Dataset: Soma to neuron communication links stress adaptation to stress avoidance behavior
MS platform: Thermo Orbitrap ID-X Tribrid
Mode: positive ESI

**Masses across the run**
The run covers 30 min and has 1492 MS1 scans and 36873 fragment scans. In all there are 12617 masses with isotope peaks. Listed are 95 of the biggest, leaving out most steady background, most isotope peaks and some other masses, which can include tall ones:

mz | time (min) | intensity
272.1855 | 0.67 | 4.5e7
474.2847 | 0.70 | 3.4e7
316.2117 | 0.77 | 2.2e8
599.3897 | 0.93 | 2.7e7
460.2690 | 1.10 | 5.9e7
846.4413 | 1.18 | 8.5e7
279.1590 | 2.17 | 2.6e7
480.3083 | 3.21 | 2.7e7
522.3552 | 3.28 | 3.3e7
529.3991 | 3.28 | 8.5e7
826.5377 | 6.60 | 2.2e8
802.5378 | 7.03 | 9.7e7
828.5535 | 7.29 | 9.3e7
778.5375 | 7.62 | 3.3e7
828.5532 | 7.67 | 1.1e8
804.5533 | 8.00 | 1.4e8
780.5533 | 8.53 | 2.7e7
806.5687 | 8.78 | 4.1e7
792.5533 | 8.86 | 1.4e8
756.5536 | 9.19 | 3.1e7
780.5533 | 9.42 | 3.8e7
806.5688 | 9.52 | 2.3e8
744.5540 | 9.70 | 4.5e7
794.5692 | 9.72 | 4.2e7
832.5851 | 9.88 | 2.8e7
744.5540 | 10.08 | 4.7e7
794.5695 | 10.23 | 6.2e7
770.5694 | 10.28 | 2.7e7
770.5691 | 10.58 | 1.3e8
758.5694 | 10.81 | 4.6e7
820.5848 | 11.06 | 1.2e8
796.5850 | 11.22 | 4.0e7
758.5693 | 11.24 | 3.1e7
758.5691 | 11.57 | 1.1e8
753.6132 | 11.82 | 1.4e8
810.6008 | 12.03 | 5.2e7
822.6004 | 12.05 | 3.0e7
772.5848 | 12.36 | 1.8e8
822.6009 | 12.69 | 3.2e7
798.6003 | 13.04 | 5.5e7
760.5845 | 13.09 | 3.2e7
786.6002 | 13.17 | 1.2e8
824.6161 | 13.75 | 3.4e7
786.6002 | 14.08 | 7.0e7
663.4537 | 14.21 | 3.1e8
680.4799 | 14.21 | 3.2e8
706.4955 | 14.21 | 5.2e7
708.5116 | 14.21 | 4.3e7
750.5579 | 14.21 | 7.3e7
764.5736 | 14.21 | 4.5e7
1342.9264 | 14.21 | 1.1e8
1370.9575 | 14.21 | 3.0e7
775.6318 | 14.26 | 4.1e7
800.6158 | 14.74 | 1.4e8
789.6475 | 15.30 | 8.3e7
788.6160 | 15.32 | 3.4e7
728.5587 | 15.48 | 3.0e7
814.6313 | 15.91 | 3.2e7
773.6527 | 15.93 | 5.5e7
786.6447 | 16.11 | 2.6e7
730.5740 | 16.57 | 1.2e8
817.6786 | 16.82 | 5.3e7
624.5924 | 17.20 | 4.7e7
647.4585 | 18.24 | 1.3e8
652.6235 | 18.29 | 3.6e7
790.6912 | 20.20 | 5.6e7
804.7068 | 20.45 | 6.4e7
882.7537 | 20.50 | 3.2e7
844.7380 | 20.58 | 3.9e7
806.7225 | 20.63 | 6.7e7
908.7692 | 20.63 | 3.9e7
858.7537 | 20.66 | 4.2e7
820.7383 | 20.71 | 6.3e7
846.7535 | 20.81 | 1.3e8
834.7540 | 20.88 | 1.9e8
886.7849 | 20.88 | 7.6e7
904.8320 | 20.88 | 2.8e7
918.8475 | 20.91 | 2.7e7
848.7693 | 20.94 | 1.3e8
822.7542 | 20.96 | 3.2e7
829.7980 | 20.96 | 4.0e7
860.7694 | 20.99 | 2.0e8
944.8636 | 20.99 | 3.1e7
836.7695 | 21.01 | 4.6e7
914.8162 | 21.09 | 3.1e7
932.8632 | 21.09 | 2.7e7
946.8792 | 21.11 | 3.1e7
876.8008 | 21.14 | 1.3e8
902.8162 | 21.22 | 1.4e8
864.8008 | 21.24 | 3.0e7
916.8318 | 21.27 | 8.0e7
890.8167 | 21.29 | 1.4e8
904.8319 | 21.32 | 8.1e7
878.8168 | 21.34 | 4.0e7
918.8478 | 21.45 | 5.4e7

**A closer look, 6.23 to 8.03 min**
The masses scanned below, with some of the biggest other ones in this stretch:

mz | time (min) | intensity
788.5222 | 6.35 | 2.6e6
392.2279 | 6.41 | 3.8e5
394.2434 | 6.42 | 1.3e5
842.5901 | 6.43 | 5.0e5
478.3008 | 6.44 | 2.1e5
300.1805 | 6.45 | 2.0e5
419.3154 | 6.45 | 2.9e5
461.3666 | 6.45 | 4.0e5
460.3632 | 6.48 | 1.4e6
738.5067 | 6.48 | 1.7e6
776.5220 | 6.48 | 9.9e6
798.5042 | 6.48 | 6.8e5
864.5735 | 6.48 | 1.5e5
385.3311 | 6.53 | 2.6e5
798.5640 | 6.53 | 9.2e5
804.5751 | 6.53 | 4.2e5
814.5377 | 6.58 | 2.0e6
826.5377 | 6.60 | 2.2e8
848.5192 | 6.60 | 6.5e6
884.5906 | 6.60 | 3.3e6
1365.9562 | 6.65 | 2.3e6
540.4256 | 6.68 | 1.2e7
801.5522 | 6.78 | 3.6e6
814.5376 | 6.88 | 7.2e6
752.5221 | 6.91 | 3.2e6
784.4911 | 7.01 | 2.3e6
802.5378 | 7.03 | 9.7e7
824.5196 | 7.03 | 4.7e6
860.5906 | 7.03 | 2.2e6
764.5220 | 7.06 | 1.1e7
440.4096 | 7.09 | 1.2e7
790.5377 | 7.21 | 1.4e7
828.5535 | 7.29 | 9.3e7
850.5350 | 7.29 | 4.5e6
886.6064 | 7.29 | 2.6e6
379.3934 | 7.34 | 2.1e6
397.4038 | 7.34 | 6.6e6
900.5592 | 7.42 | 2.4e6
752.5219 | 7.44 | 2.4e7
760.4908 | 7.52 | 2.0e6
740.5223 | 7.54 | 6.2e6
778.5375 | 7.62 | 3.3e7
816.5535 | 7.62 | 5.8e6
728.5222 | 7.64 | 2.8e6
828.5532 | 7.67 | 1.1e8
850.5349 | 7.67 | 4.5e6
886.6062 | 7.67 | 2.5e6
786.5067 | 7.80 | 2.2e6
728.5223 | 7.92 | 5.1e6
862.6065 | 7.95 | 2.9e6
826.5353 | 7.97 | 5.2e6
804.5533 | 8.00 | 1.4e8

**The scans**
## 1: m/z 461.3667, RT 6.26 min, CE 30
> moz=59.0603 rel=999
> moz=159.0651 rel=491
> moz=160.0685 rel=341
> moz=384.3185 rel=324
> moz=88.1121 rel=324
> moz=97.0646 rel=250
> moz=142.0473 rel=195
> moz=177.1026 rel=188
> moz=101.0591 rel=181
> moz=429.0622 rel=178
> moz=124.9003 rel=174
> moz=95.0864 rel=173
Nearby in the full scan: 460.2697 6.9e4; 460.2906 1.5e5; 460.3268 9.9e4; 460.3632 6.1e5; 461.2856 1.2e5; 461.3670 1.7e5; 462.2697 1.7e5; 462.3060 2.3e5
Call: Composition C25H50NO6+; not identified further. What was isolated is the M+1 isotope of that ion. The spectrum may be mixed.

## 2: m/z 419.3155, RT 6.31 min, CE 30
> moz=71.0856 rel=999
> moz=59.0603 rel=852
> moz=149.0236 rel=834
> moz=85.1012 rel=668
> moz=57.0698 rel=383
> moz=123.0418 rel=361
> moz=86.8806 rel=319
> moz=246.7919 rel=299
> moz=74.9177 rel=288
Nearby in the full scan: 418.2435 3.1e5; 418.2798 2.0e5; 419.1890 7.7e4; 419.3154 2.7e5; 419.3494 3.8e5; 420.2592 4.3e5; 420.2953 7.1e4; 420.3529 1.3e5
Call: Ion C26H43O4+, likely [M+H]+ of C26H42O4; structure open. Estimated probability 0.93. Likely class: Benzene and substituted derivatives.
Fragment ions:
57.0698: C4H9+
71.0856: C5H11+
85.1012: C6H13+
149.0236: C8H5O3+

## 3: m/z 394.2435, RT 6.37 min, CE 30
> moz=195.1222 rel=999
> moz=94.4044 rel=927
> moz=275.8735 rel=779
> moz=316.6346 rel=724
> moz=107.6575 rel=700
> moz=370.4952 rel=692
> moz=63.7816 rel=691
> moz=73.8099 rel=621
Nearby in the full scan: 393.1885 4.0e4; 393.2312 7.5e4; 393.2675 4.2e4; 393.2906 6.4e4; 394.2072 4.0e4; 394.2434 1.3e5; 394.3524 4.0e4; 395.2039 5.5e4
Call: Ion formula probably C18H36NO8+. Another ion of the same compound would help confirm this. Much of the strong signal is not assigned to this ion.

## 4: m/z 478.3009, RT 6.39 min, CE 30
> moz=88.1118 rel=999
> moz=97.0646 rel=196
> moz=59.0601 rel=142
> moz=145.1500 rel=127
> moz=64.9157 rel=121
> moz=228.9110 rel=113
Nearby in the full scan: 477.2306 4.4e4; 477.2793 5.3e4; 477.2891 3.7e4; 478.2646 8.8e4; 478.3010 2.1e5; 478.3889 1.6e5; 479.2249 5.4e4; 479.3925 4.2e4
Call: Fragments with one fitting formula: 97.0646 C6H9O+, 88.1118 C5H14N+, 59.0601 C2H7N2+. The spectrum may be mixed.

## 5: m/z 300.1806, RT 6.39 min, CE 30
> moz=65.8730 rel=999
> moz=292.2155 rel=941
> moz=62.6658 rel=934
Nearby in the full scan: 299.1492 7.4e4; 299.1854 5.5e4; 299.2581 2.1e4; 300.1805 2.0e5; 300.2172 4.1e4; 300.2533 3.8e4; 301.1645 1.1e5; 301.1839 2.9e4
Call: Ion formula probably C15H26NO5+. A better scan would help confirm this. Much of the strong signal is not assigned to this ion.

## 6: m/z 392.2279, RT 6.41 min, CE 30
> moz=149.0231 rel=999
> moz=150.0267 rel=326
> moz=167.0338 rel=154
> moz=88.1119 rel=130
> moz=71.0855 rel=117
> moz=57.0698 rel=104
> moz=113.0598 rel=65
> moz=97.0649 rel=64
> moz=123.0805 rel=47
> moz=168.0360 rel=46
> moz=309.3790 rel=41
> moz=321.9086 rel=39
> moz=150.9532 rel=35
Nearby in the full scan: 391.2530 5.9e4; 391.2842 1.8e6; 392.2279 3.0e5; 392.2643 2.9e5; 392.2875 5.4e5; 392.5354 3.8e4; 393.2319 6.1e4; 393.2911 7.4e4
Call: Ion formula probably C18H34NO8+. Another ion of the same compound would help confirm this. Estimated probability 0.72. The spectrum may be mixed.
Fragment ions:
57.0698: C4H9+
71.0855: C5H11+
88.1119: C5H14N+
97.0649: C6H9O+
113.0598: C6H9O2+
123.0805: C8H11O+
149.0231: C8H5O3+
167.0338: C8H7O4+

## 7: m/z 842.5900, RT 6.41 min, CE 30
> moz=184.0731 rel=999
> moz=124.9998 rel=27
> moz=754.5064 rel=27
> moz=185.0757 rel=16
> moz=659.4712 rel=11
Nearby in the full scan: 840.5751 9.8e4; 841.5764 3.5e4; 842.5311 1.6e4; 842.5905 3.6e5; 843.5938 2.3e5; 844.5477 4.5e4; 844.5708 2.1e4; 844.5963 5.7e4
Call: A weak lead: PC 38:4;O2, C46H84NO10P, [M+H]+. Estimated probability 0.52.
Fragment ions:
184.0731: C5H15NO4P+

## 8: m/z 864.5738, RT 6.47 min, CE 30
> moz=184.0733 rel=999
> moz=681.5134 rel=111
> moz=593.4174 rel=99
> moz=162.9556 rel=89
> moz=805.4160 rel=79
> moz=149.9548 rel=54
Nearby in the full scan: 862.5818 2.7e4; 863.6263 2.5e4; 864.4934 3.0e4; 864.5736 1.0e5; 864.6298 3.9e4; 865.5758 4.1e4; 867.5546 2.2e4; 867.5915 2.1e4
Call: Appears at about the same time as scan 7, and together they fit one molecule, C46H84NO10P, as [M+H]+ there and [M+Na]+ here. Without that clue: Ion formula probably C48H83NO10P+. A better scan would help confirm this. Estimated probability 0.70.
Fragment ions:
184.0733: C5H15NO4P+

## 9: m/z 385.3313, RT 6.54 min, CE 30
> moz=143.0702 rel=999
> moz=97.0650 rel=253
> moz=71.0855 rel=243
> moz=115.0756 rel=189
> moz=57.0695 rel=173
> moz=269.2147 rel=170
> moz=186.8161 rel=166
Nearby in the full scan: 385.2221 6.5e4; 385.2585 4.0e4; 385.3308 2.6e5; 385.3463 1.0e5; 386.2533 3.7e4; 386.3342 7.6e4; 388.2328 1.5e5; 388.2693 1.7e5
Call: Ion C23H45O4+, likely [M+H]+ of C23H44O4; structure open. Estimated probability 0.94. Likely class: Fatty Acyls.
Fragment ions:
57.0695: C4H9+
71.0855: C5H11+
97.0650: C6H9O+
115.0756: C6H11O2+
143.0702: C7H11O3+
Structure candidates for C23H44O4 [M+H]+, most likely first:
bis(2-ethylhexyl) heptanedioate, CCCCC(CC)COC(=O)CCCCCC(=O)OCC(CC)CCCC, p=0.13
bis(2-ethylhexyl) 3-methylhexanedioate, CCCCC(CC)COC(=O)CCC(C)CC(=O)OCC(CC)CCCC, p=0.03
other, p=0.84

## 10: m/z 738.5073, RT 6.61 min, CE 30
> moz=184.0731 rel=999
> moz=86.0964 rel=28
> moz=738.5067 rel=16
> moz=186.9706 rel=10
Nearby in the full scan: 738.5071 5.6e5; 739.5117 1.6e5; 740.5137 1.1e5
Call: Ion formula probably C41H73NO8P+.
Fragment ions:
184.0731: C5H15NO4P+
738.5067: C41H73NO8P+ precursor

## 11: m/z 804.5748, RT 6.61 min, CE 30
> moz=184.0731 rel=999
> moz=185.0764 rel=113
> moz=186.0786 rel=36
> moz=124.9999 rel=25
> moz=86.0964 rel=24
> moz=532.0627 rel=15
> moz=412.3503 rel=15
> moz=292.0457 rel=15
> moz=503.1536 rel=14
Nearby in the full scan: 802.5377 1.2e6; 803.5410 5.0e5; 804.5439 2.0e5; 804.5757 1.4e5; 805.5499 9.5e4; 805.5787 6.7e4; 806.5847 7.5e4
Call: Ion formula probably C43H83NO10P+. Estimated probability 0.63. The spectrum may be mixed.
Fragment ions:
184.0731: C5H15NO4P+

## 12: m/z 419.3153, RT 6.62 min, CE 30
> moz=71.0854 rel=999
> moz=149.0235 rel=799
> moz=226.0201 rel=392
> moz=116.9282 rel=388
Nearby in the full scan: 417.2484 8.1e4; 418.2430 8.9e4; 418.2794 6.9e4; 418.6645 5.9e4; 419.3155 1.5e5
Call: Ion C26H43O4+, likely [M+H]+ of C26H42O4; structure open. Estimated probability 0.83. Likely class: Benzene and substituted derivatives.
Fragment ions:
71.0854: C5H11+
149.0235: C8H5O3+

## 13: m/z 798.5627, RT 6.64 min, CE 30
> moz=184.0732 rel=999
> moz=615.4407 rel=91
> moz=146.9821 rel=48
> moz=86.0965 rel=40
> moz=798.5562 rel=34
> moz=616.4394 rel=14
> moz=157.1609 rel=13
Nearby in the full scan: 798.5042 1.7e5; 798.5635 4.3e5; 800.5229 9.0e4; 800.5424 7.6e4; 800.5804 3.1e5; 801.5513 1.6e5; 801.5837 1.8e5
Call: A weak lead: PC 36:4;O, C44H80NO9P, [M+H]+. Estimated probability 0.63.
Fragment ions:
184.0732: C5H15NO4P+
798.5562: C44H81NO9P+ precursor

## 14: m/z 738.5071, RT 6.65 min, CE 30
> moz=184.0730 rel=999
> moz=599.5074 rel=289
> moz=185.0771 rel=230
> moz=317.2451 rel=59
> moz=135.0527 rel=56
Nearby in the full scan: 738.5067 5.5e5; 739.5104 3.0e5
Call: Ion formula probably C41H73NO8P+. Estimated probability 0.82. Likely class: Glycerophospholipids. A better scan would help confirm this.
Fragment ions:
184.0730: C5H15NO4P+

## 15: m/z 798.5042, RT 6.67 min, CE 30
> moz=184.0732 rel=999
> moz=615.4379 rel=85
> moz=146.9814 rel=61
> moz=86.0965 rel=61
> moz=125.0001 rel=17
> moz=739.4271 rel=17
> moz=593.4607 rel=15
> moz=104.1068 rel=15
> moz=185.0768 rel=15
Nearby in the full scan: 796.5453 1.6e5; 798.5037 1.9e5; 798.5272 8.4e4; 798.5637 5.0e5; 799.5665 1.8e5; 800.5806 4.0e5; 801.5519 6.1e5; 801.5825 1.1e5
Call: A weak lead: PE 36:2;O, C41H78NO9P, [M+K]+. Another ion of the same compound would help confirm this. Estimated probability 0.53. The spectrum may be mixed.
Fragment ions:
86.0965: C5H12N+

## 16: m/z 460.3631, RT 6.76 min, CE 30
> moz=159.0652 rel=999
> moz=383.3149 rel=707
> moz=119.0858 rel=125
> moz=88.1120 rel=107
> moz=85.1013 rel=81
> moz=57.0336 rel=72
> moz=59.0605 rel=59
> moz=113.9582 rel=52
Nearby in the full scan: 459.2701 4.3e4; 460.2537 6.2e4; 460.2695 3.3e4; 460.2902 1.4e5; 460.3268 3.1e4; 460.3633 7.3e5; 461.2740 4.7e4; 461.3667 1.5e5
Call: Composition C25H50NO6+; not identified further. Estimated probability 0.99. Likely class: Glycerolipids.
Fragment ions:
57.0336: C3H5O+
85.1013: C6H13+
119.0858: C9H11+
159.0652: C7H11O4+
383.3149: C23H43O4+

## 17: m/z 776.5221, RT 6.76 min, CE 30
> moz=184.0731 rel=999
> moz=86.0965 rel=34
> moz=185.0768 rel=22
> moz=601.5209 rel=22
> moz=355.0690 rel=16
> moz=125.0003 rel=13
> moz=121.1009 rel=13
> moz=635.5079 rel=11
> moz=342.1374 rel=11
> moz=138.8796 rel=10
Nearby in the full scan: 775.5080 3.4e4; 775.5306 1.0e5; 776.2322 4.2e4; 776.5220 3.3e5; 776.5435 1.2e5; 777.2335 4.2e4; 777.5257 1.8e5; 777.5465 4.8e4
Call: PC 36:7, C44H74NO8P, [M+H]+; phosphatidylcholine by its class-specific fragments. Sum composition; the individual chains are not resolved.
Fragment ions:
184.0731: C5H15NO4P+

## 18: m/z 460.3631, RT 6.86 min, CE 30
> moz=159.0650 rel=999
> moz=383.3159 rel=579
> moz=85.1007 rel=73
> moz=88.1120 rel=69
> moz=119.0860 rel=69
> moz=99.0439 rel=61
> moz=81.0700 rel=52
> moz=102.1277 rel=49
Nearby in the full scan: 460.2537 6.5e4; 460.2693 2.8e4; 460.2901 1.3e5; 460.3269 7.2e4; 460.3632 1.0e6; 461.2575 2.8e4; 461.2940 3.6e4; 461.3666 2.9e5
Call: Composition C25H50NO6+; not identified further. Estimated probability 0.99. Likely class: Glycerolipids.
Fragment ions:
81.0700: C6H9+
85.1007: C6H13+
99.0439: C5H7O2+
119.0860: C9H11+
159.0650: C7H11O4+
383.3159: C23H43O4+

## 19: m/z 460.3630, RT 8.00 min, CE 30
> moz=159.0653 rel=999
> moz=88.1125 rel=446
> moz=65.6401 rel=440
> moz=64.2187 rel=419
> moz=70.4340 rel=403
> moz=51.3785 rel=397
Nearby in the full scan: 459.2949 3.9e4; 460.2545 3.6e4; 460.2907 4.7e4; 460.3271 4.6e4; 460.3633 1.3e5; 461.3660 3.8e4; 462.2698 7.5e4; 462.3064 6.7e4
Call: Composition C25H50NO6+; not identified further. A better scan would help confirm this. Much of the strong signal is not assigned to this ion.

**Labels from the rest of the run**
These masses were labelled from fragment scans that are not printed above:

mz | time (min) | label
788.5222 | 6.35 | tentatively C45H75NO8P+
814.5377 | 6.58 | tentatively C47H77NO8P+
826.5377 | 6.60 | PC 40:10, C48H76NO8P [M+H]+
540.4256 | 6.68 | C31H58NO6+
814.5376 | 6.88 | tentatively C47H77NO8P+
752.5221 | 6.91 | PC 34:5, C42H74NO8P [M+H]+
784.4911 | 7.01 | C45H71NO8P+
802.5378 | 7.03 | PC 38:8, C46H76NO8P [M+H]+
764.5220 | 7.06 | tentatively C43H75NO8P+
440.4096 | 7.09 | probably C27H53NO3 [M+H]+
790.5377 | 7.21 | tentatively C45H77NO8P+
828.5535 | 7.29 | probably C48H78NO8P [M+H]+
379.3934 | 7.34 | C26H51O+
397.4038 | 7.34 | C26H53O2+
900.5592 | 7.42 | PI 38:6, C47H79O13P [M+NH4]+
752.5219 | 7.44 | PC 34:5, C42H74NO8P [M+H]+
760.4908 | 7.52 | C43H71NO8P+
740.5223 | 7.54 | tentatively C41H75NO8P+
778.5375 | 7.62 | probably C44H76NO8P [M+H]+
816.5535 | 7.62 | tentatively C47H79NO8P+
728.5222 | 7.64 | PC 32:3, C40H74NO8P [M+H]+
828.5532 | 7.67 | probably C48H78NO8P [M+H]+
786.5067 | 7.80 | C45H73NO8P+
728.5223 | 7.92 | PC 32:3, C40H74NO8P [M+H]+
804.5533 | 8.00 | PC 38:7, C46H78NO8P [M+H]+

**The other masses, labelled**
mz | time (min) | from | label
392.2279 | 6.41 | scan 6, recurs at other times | tentatively C18H34NO8+ (the spectrum may be mixed) (perhaps background, or a peak's tail)
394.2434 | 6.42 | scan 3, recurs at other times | tentatively C18H36NO8+ (the spectrum may be mixed) (perhaps background, or a peak's tail)
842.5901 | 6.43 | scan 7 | tentatively PC 38:4;O2, C46H84NO10P [M+H]+
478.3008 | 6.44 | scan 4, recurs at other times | unassigned (perhaps background, or a peak's tail)
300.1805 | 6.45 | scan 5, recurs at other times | tentatively C15H26NO5+ (the spectrum may be mixed) (perhaps background, or a peak's tail)
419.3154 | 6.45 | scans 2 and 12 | probably C26H42O4 [M+H]+
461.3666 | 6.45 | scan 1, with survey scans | probably an isotope peak of 460.3632
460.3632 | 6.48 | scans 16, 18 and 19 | C25H50NO6+
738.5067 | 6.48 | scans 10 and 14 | tentatively C41H73NO8P+
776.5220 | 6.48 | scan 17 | PC 36:7, C44H74NO8P [M+H]+
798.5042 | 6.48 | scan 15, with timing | tentatively PE 36:2;O, C41H78NO9P [M+K]+ (the spectrum may be mixed), though it may just be [M+Na]+ of the molecule that gives 776.5220 (PC 36:7)
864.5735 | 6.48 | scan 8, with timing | tentatively C48H83NO10P+, though it may just be [M+Na]+ of the molecule that gives 842.5901 (tentatively PC 38:4;O2)
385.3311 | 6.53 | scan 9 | probably C23H44O4 [M+H]+
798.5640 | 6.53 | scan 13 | tentatively PC 36:4;O, C44H80NO9P [M+H]+
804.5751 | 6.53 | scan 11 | tentatively C43H83NO10P+ (the spectrum may be mixed)
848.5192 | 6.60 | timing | probably [M+Na]+ of the molecule that gives 826.5377 (PC 40:10)
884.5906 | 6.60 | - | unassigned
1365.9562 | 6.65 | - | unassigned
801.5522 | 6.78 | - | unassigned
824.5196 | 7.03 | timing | probably [M+Na]+ of the molecule that gives 802.5378 (PC 38:8)
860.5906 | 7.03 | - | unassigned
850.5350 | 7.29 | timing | probably [M+Na]+ of the molecule that gives 828.5535 (C48H78NO8P)
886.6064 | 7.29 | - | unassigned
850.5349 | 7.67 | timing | probably [M+Na]+ of the molecule that gives 828.5532 (C48H78NO8P)
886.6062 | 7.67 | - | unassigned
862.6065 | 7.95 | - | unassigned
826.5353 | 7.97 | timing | probably [M+Na]+ of the molecule that gives 804.5533 (PC 38:7)

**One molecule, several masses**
- At 6.60 min, 2 masses probably come from one molecule, PC 40:10 (C48H76NO8P): 826.5377 [M+H]+ and 848.5192 [M+Na]+.
- At 7.03 min, 2 masses probably come from one molecule, PC 38:8 (C46H76NO8P): 802.5378 [M+H]+ and 824.5196 [M+Na]+.
- At 7.29 min, 2 masses probably come from one molecule, C48H78NO8P: 828.5535 [M+H]+ and 850.5350 [M+Na]+.
- At 7.67 min, 2 masses probably come from one molecule, C48H78NO8P: 828.5532 [M+H]+ and 850.5349 [M+Na]+.
- At 8.00 min, 2 masses probably come from one molecule, PC 38:7 (C46H78NO8P): 804.5533 [M+H]+ and 826.5353 [M+Na]+.